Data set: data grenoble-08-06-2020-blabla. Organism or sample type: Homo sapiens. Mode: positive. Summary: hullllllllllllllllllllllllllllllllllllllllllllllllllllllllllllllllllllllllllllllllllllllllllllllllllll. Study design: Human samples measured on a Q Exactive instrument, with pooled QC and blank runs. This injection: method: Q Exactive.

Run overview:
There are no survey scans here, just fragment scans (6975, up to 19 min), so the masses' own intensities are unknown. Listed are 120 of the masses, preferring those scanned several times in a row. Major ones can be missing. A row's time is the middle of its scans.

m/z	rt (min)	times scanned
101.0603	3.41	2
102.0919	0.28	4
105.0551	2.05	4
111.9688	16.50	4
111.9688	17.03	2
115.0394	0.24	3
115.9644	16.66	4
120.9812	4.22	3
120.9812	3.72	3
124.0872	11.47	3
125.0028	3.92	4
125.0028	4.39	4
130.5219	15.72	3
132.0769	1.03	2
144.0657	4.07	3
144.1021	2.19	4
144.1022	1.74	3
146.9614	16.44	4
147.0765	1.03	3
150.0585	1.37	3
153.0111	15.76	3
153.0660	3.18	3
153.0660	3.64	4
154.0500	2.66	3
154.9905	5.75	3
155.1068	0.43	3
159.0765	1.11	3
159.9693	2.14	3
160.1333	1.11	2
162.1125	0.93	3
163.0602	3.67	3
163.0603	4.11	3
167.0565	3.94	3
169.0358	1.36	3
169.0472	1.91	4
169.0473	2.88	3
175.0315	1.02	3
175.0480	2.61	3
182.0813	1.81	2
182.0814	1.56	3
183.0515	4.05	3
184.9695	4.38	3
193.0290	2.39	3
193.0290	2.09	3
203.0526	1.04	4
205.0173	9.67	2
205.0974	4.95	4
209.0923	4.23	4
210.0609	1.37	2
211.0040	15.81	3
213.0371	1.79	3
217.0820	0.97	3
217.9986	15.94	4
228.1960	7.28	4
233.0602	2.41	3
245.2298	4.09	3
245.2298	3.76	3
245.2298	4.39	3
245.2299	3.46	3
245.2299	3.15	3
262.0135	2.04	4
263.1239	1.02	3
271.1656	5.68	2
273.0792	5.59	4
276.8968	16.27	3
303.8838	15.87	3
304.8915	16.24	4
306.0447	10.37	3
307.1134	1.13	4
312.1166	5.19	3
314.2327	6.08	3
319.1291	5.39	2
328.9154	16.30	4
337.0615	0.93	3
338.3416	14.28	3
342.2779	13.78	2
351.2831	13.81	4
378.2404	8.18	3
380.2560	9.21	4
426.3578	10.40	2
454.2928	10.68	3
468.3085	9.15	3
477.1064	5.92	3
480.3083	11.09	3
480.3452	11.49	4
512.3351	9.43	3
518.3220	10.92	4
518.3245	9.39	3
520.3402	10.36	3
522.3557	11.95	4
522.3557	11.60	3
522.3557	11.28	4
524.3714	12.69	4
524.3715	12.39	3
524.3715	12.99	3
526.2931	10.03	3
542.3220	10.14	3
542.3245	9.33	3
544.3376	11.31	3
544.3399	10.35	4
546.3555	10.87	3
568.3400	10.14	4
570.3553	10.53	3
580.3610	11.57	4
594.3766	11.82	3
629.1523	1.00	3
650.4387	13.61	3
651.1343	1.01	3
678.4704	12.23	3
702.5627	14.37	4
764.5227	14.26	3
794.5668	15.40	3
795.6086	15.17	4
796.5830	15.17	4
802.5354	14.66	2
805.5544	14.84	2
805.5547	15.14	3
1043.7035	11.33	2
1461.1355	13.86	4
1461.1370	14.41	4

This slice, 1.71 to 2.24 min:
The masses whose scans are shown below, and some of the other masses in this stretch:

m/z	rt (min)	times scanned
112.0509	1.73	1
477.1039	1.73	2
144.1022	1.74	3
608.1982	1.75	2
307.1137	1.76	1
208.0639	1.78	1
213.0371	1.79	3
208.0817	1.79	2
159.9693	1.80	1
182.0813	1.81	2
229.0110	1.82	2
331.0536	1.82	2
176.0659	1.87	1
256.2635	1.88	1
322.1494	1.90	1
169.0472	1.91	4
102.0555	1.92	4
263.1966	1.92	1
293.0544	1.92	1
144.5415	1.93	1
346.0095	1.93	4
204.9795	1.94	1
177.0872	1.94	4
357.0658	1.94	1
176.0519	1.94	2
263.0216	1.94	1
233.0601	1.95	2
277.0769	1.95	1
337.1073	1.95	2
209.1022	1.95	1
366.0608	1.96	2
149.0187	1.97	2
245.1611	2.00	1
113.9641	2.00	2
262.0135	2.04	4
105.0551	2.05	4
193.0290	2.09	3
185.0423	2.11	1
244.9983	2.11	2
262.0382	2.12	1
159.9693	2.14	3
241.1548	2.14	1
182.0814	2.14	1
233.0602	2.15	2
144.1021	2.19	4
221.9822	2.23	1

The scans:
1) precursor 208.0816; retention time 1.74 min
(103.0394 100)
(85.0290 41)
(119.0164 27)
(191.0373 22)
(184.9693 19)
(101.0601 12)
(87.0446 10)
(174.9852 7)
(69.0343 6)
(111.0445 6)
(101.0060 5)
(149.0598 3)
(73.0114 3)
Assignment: Likely formula C7H10O6 ([M+NH4]+, ion C7H14NO6+). Confidence 0.82.
Peak formulas, by exact mass:
m/z 69.0343 C4H5O+
m/z 85.0290 C4H5O2+
m/z 87.0446 C4H7O2+
m/z 101.0601 C5H9O2+
m/z 103.0394 C4H7O3+
m/z 111.0445 C6H7O2+

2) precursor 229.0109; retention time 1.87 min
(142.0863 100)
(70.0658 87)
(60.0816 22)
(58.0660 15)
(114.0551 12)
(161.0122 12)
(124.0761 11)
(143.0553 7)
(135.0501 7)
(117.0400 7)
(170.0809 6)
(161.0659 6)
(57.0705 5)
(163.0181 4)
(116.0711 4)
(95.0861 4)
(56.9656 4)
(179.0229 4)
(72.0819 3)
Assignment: Elutes with scan 1, and the two masses fit one molecule, C7H10O6, as [M+NH4]+ there and [M+K]+ here. From this scan alone: Unknown.

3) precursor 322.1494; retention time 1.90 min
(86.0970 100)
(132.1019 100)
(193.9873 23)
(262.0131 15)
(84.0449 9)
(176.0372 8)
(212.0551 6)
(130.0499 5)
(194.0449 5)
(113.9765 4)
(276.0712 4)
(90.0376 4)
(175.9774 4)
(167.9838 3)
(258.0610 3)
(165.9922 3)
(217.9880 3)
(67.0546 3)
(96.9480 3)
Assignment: Likely formula C13H23NO8 ([M+H]+, ion C13H24NO8+). Confidence 0.74.
Peak formulas, by exact mass:
m/z 84.0449 C4H6NO+
m/z 86.0970 C5H12N+
m/z 130.0499 C5H8NO3+
m/z 132.1019 C6H14NO2+

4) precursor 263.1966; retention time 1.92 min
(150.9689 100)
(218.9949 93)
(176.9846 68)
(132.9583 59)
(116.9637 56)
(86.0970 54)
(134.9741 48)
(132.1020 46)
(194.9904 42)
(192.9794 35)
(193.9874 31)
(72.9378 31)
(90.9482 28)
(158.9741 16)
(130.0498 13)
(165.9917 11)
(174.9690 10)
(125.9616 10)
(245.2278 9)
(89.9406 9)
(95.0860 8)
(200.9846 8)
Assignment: Composition C12H27N2O4+; not identified further. Much of the strong signal is not assigned to this ion.

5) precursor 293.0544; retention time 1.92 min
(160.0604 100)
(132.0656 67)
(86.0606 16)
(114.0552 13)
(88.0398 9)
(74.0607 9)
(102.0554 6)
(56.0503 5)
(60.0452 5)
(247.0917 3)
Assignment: Low-mass fragments fit 132.0656 C5H10NO3+, 114.0552 C5H8NO2+, 102.0554 C4H8NO2+, 88.0398 C3H6NO2+, 86.0606 C4H8NO+, 74.0607 C3H8NO+.

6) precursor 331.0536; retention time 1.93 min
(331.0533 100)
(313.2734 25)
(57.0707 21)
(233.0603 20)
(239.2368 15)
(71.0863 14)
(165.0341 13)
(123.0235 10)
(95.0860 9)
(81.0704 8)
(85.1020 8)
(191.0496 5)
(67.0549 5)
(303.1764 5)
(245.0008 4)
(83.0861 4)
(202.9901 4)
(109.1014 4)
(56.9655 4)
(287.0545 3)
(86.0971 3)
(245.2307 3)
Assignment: Composition C10H16KN2O8+; not identified further. This ion alone may not settle the call.

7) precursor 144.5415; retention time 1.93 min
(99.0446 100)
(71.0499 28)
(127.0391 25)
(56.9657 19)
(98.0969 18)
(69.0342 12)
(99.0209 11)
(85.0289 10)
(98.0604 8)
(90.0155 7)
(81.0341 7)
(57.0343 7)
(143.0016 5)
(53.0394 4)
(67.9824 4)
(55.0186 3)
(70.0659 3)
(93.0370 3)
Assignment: Unknown.

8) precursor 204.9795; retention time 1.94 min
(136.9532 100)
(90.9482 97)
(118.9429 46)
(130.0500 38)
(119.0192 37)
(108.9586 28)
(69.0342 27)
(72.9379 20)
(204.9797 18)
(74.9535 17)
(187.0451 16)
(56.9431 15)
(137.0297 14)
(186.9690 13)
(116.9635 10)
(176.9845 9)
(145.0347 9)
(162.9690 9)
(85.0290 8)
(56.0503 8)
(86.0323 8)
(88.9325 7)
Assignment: Likely inorganic or metal-containing ion. Confidence 0.80.

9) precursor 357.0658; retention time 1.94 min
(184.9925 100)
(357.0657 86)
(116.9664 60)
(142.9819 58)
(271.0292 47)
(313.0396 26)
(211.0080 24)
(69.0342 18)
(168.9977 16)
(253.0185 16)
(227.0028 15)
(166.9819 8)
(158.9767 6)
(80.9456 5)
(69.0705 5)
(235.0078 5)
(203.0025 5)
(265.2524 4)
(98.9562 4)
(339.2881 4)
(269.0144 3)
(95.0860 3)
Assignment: Neutral losses: C6H10O4 to 211.0080. Low-mass fragments fit 69.0705 C5H9+, 69.0342 C4H5O+.

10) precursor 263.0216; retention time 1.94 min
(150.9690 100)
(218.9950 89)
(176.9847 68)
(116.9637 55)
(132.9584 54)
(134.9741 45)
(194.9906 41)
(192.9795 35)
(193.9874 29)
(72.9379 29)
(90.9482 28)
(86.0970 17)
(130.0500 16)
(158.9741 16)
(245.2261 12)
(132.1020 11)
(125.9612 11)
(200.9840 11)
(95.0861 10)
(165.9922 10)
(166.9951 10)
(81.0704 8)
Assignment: Likely inorganic or metal-containing ion. Confidence 0.80.

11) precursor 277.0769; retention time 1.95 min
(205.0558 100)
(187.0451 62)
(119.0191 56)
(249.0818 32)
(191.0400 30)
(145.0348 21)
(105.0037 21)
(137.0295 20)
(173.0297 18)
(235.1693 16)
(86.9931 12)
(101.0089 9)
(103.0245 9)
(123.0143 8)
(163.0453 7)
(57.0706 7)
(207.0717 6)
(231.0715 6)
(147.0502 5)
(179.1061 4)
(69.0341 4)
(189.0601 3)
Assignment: Neutral losses: CO to 249.0818, C5H8O4 to 145.0348. Low-mass fragments fit 57.0706 C4H9+.

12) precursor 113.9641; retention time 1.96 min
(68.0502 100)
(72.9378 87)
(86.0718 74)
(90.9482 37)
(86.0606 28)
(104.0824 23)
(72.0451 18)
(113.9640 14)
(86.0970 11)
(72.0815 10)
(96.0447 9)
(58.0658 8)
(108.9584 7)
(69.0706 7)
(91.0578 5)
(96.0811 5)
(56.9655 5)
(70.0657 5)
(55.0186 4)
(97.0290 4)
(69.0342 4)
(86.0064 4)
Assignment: Reads as iron adduct ion (FeC2H4NO+). Confidence 0.97.

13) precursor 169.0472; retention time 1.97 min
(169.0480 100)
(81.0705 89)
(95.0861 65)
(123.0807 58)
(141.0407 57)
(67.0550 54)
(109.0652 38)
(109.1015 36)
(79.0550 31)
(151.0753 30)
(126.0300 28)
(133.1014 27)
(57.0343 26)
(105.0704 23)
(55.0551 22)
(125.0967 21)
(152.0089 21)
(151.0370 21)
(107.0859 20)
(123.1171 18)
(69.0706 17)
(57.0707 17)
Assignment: Neutral losses: H2O to 151.0370. Low-mass fragments fit 69.0706 C5H9+, 67.0550 C5H7+, 57.0707 C4H9+, 57.0343 C3H5O+.

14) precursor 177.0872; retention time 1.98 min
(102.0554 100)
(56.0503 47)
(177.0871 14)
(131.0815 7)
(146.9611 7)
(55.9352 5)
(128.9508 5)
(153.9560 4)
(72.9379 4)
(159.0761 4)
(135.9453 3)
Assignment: Tentatively Ethylenediaminediacetic acid, O=C(O)CNCCNCC(=O)O (C6H12N2O4, [M+H]+). This scan alone may not settle the call. Confidence 0.65.
Structure candidates for C6H12N2O4 [M+H]+, most likely first:
Ethylenediaminediacetic acid, O=C(O)CNCCNCC(=O)O: 0.65
2-amino-4-(2-aminoacetyl)oxybutanoic acid, NCC(=O)OCCC(N)C(=O)O: 0.04
other: 0.31
Peak formulas, by exact mass:
m/z 56.0503 C3H6N+
m/z 102.0554 C4H8NO2+ loss of C2H5NO2
m/z 131.0815 C5H11N2O2+ loss of CH2O2
m/z 177.0871 precursor

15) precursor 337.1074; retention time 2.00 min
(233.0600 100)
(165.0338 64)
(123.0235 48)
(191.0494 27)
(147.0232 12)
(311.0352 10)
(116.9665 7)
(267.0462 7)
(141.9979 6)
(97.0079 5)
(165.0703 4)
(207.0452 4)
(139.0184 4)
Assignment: Neutral losses: C6H10O4 to 191.0494. Tentative formulas, best first: C20H17O5+ 0.80. Under C20H17O5+: fragment formulas: 233.0600 C16H9O2+, 165.0703 C13H9+.

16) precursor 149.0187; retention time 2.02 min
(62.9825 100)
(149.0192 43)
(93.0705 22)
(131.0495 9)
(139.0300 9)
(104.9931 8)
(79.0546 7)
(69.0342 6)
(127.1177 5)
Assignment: Likely inorganic or metal-containing ion. This scan alone may not settle the call. Confidence 0.78.

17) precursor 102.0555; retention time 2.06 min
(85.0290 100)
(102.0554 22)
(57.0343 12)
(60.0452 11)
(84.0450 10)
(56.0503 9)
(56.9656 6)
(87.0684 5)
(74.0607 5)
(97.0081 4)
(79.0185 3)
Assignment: Likely formula C4H7NO2 ([M+H]+, ion C4H8NO2+). Confidence 0.75.
Structure candidates for C4H7NO2 [M+H]+, most likely first:
Acetoacetamide, CC(=O)CC(N)=O: 0.27
other: 0.73
Peak formulas, by exact mass:
m/z 56.0503 C3H6N+ loss of CH2O2
m/z 57.0343 C3H5O+ loss of CH3NO
m/z 60.0452 C2H6NO+ loss of C2H2O
m/z 74.0607 C3H8NO+ loss of CO
m/z 84.0450 C4H6NO+ loss of H2O
m/z 85.0290 C4H5O2+ loss of NH3
m/z 102.0554 precursor

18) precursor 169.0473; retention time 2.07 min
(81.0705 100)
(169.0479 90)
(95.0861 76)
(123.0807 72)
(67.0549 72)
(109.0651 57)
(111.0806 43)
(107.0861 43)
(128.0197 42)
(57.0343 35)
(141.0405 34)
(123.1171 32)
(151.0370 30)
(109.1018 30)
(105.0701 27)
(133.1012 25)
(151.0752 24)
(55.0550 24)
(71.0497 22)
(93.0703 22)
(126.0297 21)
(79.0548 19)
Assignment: Neutral losses: H2O to 151.0370. Low-mass fragments fit 71.0497 C4H7O+, 67.0549 C5H7+, 55.0550 C4H7+.

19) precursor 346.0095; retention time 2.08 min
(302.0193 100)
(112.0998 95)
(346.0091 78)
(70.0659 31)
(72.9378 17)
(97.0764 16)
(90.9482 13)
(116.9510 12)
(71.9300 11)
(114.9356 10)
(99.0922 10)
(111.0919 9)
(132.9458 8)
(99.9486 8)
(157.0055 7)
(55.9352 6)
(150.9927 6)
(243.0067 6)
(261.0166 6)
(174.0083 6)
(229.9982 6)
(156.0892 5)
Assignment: Reads as iron adduct ion (FeC10H14N2O8+). Confidence 0.67.

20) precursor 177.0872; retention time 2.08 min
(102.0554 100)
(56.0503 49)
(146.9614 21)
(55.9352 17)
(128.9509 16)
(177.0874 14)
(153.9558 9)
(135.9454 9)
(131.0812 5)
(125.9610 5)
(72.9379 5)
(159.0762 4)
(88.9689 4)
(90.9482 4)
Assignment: Likely Ethylenediaminediacetic acid, O=C(O)CNCCNCC(=O)O (C6H12N2O4, [M+H]+). Confidence 0.71.
Structure candidates for C6H12N2O4 [M+H]+, most likely first:
Ethylenediaminediacetic acid, O=C(O)CNCCNCC(=O)O: 0.71
2-amino-4-(2-aminoacetyl)oxybutanoic acid, NCC(=O)OCCC(N)C(=O)O: 0.05
other: 0.24
Peak formulas, by exact mass:
m/z 56.0503 C3H6N+
m/z 102.0554 C4H8NO2+ (piece *CCNCC(=O)O)
m/z 131.0812 C5H11N2O2+ loss of CH2O2
m/z 159.0762 C6H11N2O3+ loss of H2O
m/z 177.0874 precursor

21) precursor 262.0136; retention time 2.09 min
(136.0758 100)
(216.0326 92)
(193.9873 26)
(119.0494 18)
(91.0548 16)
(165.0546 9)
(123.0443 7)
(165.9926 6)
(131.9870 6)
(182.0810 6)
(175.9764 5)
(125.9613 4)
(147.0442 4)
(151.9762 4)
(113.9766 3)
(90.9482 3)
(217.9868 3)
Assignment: Likely inorganic or metal-containing ion. This scan alone may not settle the call. Confidence 0.78.

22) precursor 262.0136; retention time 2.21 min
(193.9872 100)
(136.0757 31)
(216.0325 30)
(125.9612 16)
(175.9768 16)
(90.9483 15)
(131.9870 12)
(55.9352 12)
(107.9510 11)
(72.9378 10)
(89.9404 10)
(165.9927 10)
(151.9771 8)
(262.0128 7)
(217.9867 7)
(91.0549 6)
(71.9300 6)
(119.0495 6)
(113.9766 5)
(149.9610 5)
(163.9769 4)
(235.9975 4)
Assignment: Likely inorganic or metal-containing ion. Confidence 0.80.

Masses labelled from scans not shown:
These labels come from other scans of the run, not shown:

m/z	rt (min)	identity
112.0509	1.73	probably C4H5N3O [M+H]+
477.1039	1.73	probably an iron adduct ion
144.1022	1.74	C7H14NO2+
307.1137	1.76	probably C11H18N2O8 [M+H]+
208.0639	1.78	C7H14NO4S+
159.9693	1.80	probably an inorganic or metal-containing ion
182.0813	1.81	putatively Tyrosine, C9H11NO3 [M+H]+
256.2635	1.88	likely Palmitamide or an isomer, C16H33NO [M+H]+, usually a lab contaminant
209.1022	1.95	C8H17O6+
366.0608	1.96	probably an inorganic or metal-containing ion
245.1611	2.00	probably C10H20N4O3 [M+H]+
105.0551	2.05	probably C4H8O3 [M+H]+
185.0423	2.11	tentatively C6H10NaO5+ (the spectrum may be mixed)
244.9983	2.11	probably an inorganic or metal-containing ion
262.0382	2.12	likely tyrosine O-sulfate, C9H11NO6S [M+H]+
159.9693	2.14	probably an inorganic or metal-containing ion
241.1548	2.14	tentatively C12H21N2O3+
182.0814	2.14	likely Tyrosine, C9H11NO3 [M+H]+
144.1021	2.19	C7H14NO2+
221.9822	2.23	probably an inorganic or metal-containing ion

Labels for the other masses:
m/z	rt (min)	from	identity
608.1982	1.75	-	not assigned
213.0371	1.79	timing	probably [M+Na]+ of the molecule that gives 208.0817 (C7H10O6)
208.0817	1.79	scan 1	probably C7H10O6 [M+NH4]+
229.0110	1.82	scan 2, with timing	probably [M+K]+ of the molecule that gives 208.0817 (C7H10O6)
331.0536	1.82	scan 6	probably C10H16KN2O8+
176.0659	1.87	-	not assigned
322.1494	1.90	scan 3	probably C13H23NO8 [M+H]+
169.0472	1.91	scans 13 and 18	not assigned
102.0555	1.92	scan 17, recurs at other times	probably C4H7NO2 [M+H]+ (perhaps background, or a peak's tail)
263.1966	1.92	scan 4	probably C12H27N2O4+ (the spectrum may be mixed)
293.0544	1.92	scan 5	not assigned
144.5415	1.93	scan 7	not assigned
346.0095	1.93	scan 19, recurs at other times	probably an iron adduct ion (perhaps background, or a peak's tail)
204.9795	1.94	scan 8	probably an inorganic or metal-containing ion
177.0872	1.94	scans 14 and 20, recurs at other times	likely Ethylenediaminediacetic acid, C6H12N2O4 [M+H]+ (perhaps background, or a peak's tail)
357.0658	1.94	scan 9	not assigned
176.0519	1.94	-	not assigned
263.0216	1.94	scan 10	probably an inorganic or metal-containing ion
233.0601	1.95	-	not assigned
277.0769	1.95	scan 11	not assigned
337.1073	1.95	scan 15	not assigned
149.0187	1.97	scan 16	probably an inorganic or metal-containing ion
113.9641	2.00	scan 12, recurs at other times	probably an iron adduct ion (perhaps background, or a peak's tail)
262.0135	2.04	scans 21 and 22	probably an inorganic or metal-containing ion
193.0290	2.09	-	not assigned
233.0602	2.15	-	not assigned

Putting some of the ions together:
- At 1.79 min, 3 masses probably come from one molecule, C7H10O6: 208.0817 [M+NH4]+, 213.0371 [M+Na]+ and 229.0110 [M+K]+.